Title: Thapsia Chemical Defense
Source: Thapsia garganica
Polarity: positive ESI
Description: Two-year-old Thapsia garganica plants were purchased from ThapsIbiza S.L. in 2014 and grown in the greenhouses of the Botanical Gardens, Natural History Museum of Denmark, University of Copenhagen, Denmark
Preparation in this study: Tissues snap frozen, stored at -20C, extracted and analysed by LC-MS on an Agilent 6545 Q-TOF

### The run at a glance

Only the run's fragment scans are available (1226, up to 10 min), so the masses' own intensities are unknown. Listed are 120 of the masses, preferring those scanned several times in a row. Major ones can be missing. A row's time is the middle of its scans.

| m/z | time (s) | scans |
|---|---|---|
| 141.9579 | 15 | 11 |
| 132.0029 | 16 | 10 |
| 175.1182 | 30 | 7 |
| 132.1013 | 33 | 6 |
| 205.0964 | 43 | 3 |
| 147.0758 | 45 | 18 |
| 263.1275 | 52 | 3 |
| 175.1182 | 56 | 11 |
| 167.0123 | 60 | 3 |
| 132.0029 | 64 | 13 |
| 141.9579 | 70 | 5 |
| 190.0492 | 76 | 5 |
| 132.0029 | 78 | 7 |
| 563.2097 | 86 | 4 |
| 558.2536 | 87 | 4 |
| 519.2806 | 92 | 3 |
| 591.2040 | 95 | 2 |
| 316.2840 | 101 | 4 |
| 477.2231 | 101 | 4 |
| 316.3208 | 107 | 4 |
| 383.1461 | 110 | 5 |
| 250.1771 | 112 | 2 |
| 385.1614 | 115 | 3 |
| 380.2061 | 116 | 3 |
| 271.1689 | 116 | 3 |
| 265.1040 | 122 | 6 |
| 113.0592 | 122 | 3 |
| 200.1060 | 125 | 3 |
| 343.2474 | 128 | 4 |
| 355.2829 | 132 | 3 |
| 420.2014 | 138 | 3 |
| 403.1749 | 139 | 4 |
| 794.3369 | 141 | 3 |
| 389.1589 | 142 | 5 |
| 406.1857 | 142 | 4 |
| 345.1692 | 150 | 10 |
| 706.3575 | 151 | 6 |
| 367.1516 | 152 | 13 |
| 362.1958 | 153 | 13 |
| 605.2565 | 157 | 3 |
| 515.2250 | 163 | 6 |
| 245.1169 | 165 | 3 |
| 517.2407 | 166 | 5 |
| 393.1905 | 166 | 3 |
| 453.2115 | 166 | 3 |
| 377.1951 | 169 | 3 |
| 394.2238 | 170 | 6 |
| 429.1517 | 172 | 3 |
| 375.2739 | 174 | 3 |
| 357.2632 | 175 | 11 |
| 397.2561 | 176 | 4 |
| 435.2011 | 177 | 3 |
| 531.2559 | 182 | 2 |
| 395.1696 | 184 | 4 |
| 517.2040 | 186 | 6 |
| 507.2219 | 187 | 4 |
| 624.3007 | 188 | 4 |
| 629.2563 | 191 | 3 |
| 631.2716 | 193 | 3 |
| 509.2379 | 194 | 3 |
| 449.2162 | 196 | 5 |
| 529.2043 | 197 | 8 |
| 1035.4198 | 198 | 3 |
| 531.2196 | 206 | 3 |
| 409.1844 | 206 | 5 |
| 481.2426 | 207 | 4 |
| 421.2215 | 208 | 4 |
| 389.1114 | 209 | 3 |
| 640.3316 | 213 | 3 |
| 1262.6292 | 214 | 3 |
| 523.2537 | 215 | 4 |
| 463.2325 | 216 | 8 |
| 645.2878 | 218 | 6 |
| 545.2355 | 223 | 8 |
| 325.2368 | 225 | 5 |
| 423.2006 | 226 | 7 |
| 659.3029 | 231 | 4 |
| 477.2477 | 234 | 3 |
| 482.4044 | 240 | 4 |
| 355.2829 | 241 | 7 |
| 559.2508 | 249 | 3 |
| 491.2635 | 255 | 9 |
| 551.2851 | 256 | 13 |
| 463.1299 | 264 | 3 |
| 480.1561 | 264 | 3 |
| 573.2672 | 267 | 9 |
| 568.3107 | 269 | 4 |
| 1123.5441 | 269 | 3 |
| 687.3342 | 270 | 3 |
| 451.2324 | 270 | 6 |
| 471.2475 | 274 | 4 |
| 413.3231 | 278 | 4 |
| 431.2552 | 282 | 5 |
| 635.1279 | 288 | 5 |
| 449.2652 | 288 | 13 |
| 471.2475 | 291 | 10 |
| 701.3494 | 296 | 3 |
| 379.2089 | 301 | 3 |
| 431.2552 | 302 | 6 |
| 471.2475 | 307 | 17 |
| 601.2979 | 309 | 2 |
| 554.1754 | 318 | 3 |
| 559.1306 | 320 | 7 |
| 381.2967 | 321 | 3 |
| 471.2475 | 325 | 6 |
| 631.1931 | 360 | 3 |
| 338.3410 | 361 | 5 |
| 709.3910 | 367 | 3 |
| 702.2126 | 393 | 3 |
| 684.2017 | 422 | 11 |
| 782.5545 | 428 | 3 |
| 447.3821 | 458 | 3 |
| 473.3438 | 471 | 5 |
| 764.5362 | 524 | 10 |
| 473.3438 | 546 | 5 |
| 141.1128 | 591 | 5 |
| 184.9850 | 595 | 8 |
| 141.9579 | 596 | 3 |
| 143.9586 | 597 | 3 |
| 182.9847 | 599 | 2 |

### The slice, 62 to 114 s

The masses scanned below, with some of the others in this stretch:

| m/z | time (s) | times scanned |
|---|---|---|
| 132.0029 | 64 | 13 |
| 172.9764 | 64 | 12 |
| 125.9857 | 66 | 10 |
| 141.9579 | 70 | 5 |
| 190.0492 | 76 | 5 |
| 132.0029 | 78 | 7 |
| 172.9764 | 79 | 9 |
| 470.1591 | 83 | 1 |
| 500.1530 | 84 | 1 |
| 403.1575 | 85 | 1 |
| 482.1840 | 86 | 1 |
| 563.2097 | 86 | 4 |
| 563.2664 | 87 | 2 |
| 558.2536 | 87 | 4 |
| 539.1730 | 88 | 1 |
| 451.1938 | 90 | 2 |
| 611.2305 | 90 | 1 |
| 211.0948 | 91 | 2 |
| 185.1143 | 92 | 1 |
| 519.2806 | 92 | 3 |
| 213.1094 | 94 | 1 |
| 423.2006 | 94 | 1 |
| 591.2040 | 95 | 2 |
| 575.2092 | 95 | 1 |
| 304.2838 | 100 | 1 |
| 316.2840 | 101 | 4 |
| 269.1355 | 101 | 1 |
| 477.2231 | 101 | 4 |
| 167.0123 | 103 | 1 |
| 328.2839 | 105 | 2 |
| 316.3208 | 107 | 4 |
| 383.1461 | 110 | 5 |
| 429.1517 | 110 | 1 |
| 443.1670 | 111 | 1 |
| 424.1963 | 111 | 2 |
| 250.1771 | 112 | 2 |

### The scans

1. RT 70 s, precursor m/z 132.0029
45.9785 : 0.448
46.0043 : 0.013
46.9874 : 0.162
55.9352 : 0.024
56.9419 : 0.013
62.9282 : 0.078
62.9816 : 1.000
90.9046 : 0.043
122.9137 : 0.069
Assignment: Reads as inorganic or metal-containing ion.

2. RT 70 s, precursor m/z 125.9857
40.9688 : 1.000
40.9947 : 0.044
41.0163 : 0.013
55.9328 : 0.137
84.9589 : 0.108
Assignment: Reads as inorganic or metal-containing ion.

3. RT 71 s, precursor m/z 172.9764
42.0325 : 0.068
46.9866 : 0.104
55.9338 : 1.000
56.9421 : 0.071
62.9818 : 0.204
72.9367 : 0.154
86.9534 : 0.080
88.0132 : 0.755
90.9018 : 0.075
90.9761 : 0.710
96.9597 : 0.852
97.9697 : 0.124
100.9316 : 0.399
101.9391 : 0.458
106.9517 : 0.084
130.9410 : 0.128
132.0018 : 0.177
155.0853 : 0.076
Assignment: Reads as inorganic or metal-containing ion.

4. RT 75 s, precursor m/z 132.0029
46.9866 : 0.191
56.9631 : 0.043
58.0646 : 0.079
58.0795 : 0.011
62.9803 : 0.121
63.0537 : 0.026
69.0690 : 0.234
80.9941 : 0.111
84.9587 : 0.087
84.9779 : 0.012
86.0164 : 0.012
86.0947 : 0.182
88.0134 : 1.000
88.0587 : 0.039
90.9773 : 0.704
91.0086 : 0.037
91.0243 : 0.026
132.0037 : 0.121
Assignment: Reads as salt cluster ion (C3H4NO2Na2+). A better scan would help confirm this.

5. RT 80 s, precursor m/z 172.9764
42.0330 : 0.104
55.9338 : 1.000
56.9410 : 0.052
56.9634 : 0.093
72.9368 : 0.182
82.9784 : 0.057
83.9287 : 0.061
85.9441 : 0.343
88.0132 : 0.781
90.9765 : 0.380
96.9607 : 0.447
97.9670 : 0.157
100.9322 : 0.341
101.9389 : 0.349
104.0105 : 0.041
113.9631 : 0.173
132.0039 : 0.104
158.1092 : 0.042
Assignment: Reads as inorganic or metal-containing ion.

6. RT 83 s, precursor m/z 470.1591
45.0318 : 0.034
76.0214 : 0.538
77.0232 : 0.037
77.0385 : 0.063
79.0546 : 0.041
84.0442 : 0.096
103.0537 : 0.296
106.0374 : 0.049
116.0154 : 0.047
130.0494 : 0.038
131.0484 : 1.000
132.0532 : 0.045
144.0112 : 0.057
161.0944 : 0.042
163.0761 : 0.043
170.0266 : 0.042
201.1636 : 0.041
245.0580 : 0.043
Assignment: Ion formula probably C20H28N3O8S+.
Peak formulas, by exact mass:
  201.1636 C15H21+
  170.0266 C7H8NO2S+
  144.0112 C5H6NO2S+
  131.0484 C9H7O+
  116.0154 C4H6NOS+
  103.0537 C8H7+
  84.0442 C4H6NO+
  79.0546 C6H7+
  77.0385 C6H5+
  76.0214 C2H6NS+

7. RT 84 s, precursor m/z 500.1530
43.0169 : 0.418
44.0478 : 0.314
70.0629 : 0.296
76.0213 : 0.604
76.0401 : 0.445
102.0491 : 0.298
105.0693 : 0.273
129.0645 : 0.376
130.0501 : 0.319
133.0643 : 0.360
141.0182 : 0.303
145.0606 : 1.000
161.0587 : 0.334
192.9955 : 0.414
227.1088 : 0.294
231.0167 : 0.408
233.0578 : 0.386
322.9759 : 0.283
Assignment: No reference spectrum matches. Formula: undetermined. Fragments with one fitting formula: 130.0501 C5H8NO3+, 105.0693 C8H9+, 76.0401 C2H6NO2+, 43.0169 C2H3O+.

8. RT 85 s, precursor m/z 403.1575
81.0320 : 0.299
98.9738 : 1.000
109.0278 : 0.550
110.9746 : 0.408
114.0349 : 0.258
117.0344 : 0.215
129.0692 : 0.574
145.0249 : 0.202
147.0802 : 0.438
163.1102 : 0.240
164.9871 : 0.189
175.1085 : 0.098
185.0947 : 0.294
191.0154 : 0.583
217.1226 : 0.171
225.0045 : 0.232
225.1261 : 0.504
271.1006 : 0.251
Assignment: Ion formula probably C16H28NaO10+. A better scan would help confirm this.
Peak formulas, by exact mass:
  271.1006 C9H19O9+
  217.1226 C14H17O2+
  191.0154 C4H8NaO7+
  185.0947 C13H13O+
  175.1085 C10H16NaO+
  163.1102 C11H15O+
  147.0802 C10H11O+
  129.0692 C10H9+
  109.0278 C6H5O2+
  81.0320 C3H6NaO+

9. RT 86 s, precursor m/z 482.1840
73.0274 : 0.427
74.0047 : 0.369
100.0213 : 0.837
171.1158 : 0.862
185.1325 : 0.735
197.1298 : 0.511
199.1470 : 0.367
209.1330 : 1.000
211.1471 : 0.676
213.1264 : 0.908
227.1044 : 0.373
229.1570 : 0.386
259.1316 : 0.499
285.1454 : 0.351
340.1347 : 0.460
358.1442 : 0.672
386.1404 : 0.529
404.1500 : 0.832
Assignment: Ion formula probably C23H32NO8S+. A better scan would help confirm this.
Peak formulas, by exact mass:
  404.1500 C21H26NO5S+ (C2H6O3 lost)
  386.1404 C21H24NO4S+
  358.1442 C20H24NO3S+
  340.1347 C20H22NO2S+
  285.1454 C18H21O3+
  259.1316 C16H19O3+
  229.1570 C16H21O+
  227.1044 C15H15O2+
  213.1264 C15H17O+
  211.1471 C16H19+
  209.1330 C16H17+
  199.1470 C15H19+
  185.1325 C14H17+
  171.1158 C13H15+
  100.0213 C4H6NS+
  74.0047 C2H4NS+
  73.0274 C3H5O2+

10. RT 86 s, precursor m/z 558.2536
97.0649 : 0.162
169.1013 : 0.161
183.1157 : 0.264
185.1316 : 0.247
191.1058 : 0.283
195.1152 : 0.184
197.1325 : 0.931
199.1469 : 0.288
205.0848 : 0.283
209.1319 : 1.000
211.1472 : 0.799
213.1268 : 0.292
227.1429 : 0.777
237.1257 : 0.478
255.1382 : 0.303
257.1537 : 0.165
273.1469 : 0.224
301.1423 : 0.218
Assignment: Likely formula C26H36O12 ([M+NH4]+, ion C26H40NO12+).
Peak formulas, by exact mass:
  301.1423 C18H21O4+
  273.1469 C17H21O3+
  257.1537 C17H21O2+
  255.1382 C17H19O2+
  237.1257 C17H17O+
  227.1429 C16H19O+
  213.1268 C15H17O+
  211.1472 C16H19+
  209.1319 C16H17+
  205.0848 C12H13O3+
  199.1469 C15H19+
  197.1325 C15H17+
  195.1152 C15H15+
  191.1058 C12H15O2+
  185.1316 C14H17+
  183.1157 C14H15+
  169.1013 C13H13+
  97.0649 C6H9O+

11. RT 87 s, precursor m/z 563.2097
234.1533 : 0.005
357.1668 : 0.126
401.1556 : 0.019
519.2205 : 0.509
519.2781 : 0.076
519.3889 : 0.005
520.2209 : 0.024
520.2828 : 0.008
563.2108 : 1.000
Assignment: Elutes with scan 10, and the two masses fit one molecule, C26H36O12, as [M+NH4]+ there and [M+Na]+ here. The ion is then C26H36NaO12+.
Peak formulas, by exact mass:
  563.2108 C26H36NaO12+ (precursor)
  519.2205 C25H36NaO10+ (CO2 lost)

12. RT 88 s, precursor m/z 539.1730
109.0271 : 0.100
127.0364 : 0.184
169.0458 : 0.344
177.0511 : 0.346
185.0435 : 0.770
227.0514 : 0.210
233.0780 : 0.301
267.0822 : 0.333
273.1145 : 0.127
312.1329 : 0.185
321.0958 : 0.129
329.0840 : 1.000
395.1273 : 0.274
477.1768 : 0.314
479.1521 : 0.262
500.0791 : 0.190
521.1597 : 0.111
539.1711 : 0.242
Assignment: Tentatively COc1cc(C=CCO)cc(OC)c1OC1OC(COC(=O)CC(C)(O)CC(=O)O)C(O)C(O)C1O or a related isomer (C23H32O13, [M+Na]+).
Ranked candidates for C23H32O13 [M+Na]+:
  COc1cc(C=CCO)cc(OC)c1OC1OC(COC(=O)CC(C)(O)CC(=O)O)C(O)C(O)C1O (44%)
  COC(=O)CCc1ccc(OC)cc1OC1OC(COC(=O)CC(C)(O)CC(=O)O)C(O)C(O)C1O (5%)
  other (51%)
Peak formulas, by exact mass:
  539.1711 C23H32NaO13+ (precursor)
  521.1597 C23H30NaO12+ (H2O lost)
  395.1273 C17H24NaO9+
  321.0958 C16H17O7+
  312.1329 C17H21NaO4+•
  267.0822 C11H16NaO6+
  233.0780 C11H14NaO4+
  227.0514 C8H12NaO6+
  185.0435 C8H9O5+
  177.0511 C8H10NaO3+
  169.0458 C6H10NaO4+
  127.0364 C4H8NaO3+
  109.0271 C6H5O2+

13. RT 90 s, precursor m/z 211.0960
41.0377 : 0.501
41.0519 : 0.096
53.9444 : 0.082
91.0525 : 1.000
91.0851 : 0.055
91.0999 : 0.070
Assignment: The ion is C11H15O4+. A better scan would help confirm this. Some main peaks are unassigned, so the spectrum may be mixed.

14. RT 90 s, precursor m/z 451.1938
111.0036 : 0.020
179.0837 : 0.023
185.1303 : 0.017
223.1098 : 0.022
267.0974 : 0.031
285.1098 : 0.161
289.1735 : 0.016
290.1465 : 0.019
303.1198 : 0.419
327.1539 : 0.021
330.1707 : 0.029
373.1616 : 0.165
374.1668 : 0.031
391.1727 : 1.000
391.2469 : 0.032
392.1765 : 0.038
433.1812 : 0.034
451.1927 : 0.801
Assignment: Ion formula probably C21H32NaO9+. A better scan would help confirm this.
Peak formulas, by exact mass:
  451.1927 C21H32NaO9+ (precursor)
  303.1198 C15H20NaO5+
  285.1098 C15H18NaO4+

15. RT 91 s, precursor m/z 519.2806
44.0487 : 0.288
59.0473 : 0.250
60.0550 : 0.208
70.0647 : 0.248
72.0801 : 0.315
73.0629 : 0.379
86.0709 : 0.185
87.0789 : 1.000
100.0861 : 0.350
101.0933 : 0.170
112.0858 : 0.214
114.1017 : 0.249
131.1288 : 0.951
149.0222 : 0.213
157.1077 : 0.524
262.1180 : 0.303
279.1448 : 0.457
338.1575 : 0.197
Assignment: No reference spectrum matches. Formula: undetermined. Fragments with one fitting formula: 131.1288 C5H15N4+, 72.0801 C4H10N+, 70.0647 C4H8N+, 44.0487 C2H6N+. Possible markers: 70.0647 (proline immonium).

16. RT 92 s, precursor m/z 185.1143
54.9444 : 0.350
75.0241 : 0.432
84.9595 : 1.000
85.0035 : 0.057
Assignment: Reads as inorganic or metal-containing ion. A better scan would help confirm this.

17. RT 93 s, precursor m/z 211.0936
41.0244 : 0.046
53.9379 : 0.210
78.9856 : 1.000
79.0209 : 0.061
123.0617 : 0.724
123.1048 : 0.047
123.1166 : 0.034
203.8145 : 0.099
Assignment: Ion formula probably C9H16NaO4+. A better scan would help confirm this. Some main peaks are unassigned, so the spectrum may be mixed.

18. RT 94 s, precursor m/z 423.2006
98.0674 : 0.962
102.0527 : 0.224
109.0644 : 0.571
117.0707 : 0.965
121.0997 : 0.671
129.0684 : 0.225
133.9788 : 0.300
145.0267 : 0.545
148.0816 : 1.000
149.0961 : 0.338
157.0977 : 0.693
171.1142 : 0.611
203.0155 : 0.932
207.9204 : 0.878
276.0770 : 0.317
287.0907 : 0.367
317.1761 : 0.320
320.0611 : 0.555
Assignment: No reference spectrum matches. Formula: undetermined. Fragments with one fitting formula: 149.0961 C10H13O+.

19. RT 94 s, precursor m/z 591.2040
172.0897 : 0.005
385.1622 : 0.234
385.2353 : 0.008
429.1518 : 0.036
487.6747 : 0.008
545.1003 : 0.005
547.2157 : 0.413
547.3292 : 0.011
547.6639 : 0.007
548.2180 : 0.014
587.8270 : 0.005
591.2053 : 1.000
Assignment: Ion formula probably C27H36NaO13+. Another ion of the same compound would help confirm this.
Peak formulas, by exact mass:
  591.2053 C27H36NaO13+ (precursor)
  547.2157 C26H36NaO11+ (CO2 lost)

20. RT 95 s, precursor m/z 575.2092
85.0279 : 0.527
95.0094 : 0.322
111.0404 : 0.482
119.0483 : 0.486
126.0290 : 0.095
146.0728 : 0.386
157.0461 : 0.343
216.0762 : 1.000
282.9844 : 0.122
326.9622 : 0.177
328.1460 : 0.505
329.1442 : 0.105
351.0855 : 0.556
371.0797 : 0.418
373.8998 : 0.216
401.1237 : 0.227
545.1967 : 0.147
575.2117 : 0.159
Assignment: Ion formula probably C27H36NaO12+.
Peak formulas, by exact mass:
  575.2117 C27H36NaO12+ (precursor)
  545.1967 C26H34NaO11+ (CH2O lost)
  401.1237 C21H21O8+
  329.1442 C12H25O10+
  157.0461 C5H10NaO4+
  146.0728 C10H10O+•
  119.0483 C8H7O+
  111.0404 C4H8NaO2+
  95.0094 C3H4NaO2+
  85.0279 C4H5O2+

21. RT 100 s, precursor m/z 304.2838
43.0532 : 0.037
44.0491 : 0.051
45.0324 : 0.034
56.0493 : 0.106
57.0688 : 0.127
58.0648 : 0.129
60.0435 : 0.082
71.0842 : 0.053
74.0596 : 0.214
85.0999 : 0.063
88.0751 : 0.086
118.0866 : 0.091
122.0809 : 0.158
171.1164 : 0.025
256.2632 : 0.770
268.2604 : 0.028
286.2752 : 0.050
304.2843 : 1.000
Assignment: Tentatively N,N-bis(2-hydroxyethyl)tridecan-1-amine oxide, CCCCCCCCCCCCC[N+]([O-])(CCO)CCO or a related isomer (C17H37NO3, [M+H]+).
Peak formulas, by exact mass:
  304.2843 C17H38NO3+ (precursor)
  256.2632 C16H34NO+ (CH4O2 lost)
  122.0809 C4H12NO3+
  118.0866 C5H12NO2+
  88.0751 C4H10NO+
  85.0999 C6H13+
  74.0596 C3H8NO+
  71.0842 C5H11+
  60.0435 C2H6NO+
  58.0648 C3H8N+
  57.0688 C4H9+
  56.0493 C3H6N+
  45.0324 C2H5O+
  44.0491 C2H6N+
  43.0532 C3H7+

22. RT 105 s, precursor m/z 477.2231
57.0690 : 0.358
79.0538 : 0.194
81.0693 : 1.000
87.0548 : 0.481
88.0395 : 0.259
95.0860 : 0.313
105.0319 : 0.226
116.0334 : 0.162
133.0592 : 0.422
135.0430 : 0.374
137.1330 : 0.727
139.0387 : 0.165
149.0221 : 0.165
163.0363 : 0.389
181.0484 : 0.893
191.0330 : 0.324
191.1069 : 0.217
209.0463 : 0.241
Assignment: Likely formula C24H32N2O8 ([M+H]+, ion C24H33N2O8+). Class: Carboxylic acids and derivatives.
Peak formulas, by exact mass:
  209.0463 C13H7NO2+•
  191.1069 C12H15O2+
  191.0330 C10H7O4+
  181.0484 C9H9O4+
  149.0221 C8H5O3+
  139.0387 C7H7O3+
  137.1330 C10H17+
  135.0430 C8H7O2+
  133.0592 C4H9N2O3+
  116.0334 C4H6NO3+
  105.0319 C7H5O+
  95.0860 C7H11+
  88.0395 C3H6NO2+
  87.0548 C3H7N2O+
  81.0693 C6H9+
  79.0538 C6H7+
  57.0690 C4H9+

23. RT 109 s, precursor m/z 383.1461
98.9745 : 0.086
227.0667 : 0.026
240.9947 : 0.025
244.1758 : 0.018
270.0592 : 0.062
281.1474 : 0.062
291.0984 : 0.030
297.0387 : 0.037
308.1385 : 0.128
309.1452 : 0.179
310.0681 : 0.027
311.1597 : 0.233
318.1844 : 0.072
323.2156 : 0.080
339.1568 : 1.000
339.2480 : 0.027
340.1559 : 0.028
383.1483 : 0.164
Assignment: Ion formula probably C20H24NaO6+. A better scan would help confirm this.
Peak formulas, by exact mass:
  383.1483 C20H24NaO6+ (precursor)
  339.1568 C19H24NaO4+ (CO2 lost)
  311.1597 C18H24NaO3+ (C2O3 lost)
  309.1452 C18H22NaO3+ (C2H2O3 lost)

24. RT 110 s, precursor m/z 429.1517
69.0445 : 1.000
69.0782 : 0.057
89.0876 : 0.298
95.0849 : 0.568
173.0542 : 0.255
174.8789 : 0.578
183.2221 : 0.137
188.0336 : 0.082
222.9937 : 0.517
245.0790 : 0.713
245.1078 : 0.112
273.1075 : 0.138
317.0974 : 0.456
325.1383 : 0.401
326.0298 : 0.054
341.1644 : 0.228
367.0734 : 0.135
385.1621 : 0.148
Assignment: Ion formula probably C21H26NaO8+. A better scan would help confirm this. Some main peaks are unassigned, so the spectrum may be mixed.

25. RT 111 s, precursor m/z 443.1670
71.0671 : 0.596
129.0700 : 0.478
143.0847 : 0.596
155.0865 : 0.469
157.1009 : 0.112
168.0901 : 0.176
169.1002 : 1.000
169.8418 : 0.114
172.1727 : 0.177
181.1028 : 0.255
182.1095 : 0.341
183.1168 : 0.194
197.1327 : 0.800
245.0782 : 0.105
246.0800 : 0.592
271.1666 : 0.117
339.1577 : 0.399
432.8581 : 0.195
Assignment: Ion formula probably C22H28NaO8+.
Peak formulas, by exact mass:
  197.1327 C15H17+
  183.1168 C14H15+
  182.1095 C14H14+•
  169.1002 C13H13+
  157.1009 C12H13+
  143.0847 C11H11+
  129.0700 C10H9+

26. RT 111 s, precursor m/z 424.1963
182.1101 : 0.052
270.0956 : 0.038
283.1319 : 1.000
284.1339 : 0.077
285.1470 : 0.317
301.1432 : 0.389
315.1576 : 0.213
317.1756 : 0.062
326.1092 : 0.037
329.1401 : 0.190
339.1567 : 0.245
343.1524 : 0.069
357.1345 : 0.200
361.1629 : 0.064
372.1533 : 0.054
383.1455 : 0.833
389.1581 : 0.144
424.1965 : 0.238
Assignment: Reads as metal adduct ion.

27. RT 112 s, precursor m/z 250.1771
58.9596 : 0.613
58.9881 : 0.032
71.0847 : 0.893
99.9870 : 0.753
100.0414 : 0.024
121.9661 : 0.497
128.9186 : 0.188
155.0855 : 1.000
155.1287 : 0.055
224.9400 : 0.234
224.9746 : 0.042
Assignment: The ion is C13H25NNaO2+. Another ion of the same compound would help confirm this. Some main peaks are unassigned, so the spectrum may be mixed.

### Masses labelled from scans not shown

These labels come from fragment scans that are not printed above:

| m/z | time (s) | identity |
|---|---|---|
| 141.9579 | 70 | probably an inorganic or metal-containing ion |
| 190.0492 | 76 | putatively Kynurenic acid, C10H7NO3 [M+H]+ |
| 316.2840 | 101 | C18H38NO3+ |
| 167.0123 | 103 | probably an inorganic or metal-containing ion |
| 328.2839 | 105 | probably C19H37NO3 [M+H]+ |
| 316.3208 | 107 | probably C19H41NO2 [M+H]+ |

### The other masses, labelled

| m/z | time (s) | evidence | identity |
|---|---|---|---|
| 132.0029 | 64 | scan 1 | probably an inorganic or metal-containing ion |
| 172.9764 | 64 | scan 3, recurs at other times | probably an inorganic or metal-containing ion (perhaps background, or a peak's tail) |
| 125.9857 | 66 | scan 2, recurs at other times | probably an inorganic or metal-containing ion (perhaps background, or a peak's tail) |
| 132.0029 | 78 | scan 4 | probably a salt cluster ion |
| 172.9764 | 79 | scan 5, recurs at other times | probably an inorganic or metal-containing ion (perhaps background, or a peak's tail) |
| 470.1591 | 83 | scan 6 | tentatively C20H28N3O8S+ |
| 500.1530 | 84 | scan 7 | unknown |
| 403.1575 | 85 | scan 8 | tentatively C16H28NaO10+ |
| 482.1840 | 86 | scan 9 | tentatively C23H32NO8S+ |
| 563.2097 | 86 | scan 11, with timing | probably [M+Na]+ of the molecule that gives 558.2536 (C26H36O12) |
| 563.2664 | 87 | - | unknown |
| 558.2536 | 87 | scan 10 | probably C26H36O12 [M+NH4]+ |
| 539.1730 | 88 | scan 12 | tentatively COc1cc(C=CCO)cc(OC)c1OC1OC(COC(=O)CC(C)(O)CC(=O)O)C(O)C(O)C1O or an isomer, C23H32O13 [M+Na]+ |
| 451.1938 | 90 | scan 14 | tentatively C21H32NaO9+ |
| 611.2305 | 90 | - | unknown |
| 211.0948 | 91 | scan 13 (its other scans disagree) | probably C11H15O4+ (the spectrum may be mixed) |
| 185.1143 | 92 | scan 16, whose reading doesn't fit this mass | unknown |
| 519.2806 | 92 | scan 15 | unknown |
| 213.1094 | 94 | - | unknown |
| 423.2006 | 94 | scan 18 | unknown |
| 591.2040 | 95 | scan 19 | tentatively C27H36NaO13+ |
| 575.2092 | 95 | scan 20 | tentatively C27H36NaO12+ |
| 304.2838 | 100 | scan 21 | tentatively N,N-bis(2-hydroxyethyl)tridecan-1-amine oxide or an isomer, C17H37NO3 [M+H]+, usually a lab contaminant |
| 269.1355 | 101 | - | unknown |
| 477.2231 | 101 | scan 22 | probably C24H32N2O8 [M+H]+ |
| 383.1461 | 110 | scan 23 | tentatively C20H24NaO6+ |
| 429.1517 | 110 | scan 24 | tentatively C21H26NaO8+ (the spectrum may be mixed) |
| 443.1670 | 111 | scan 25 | tentatively C22H28NaO8+ |
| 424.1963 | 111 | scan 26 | probably a metal adduct ion |
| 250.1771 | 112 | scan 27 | probably C13H25NNaO2+ (the spectrum may be mixed) |

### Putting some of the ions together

- At 87 s, 2 masses probably come from one molecule, C26H36O12: 558.2536 [M+NH4]+ and 563.2097 [M+Na]+.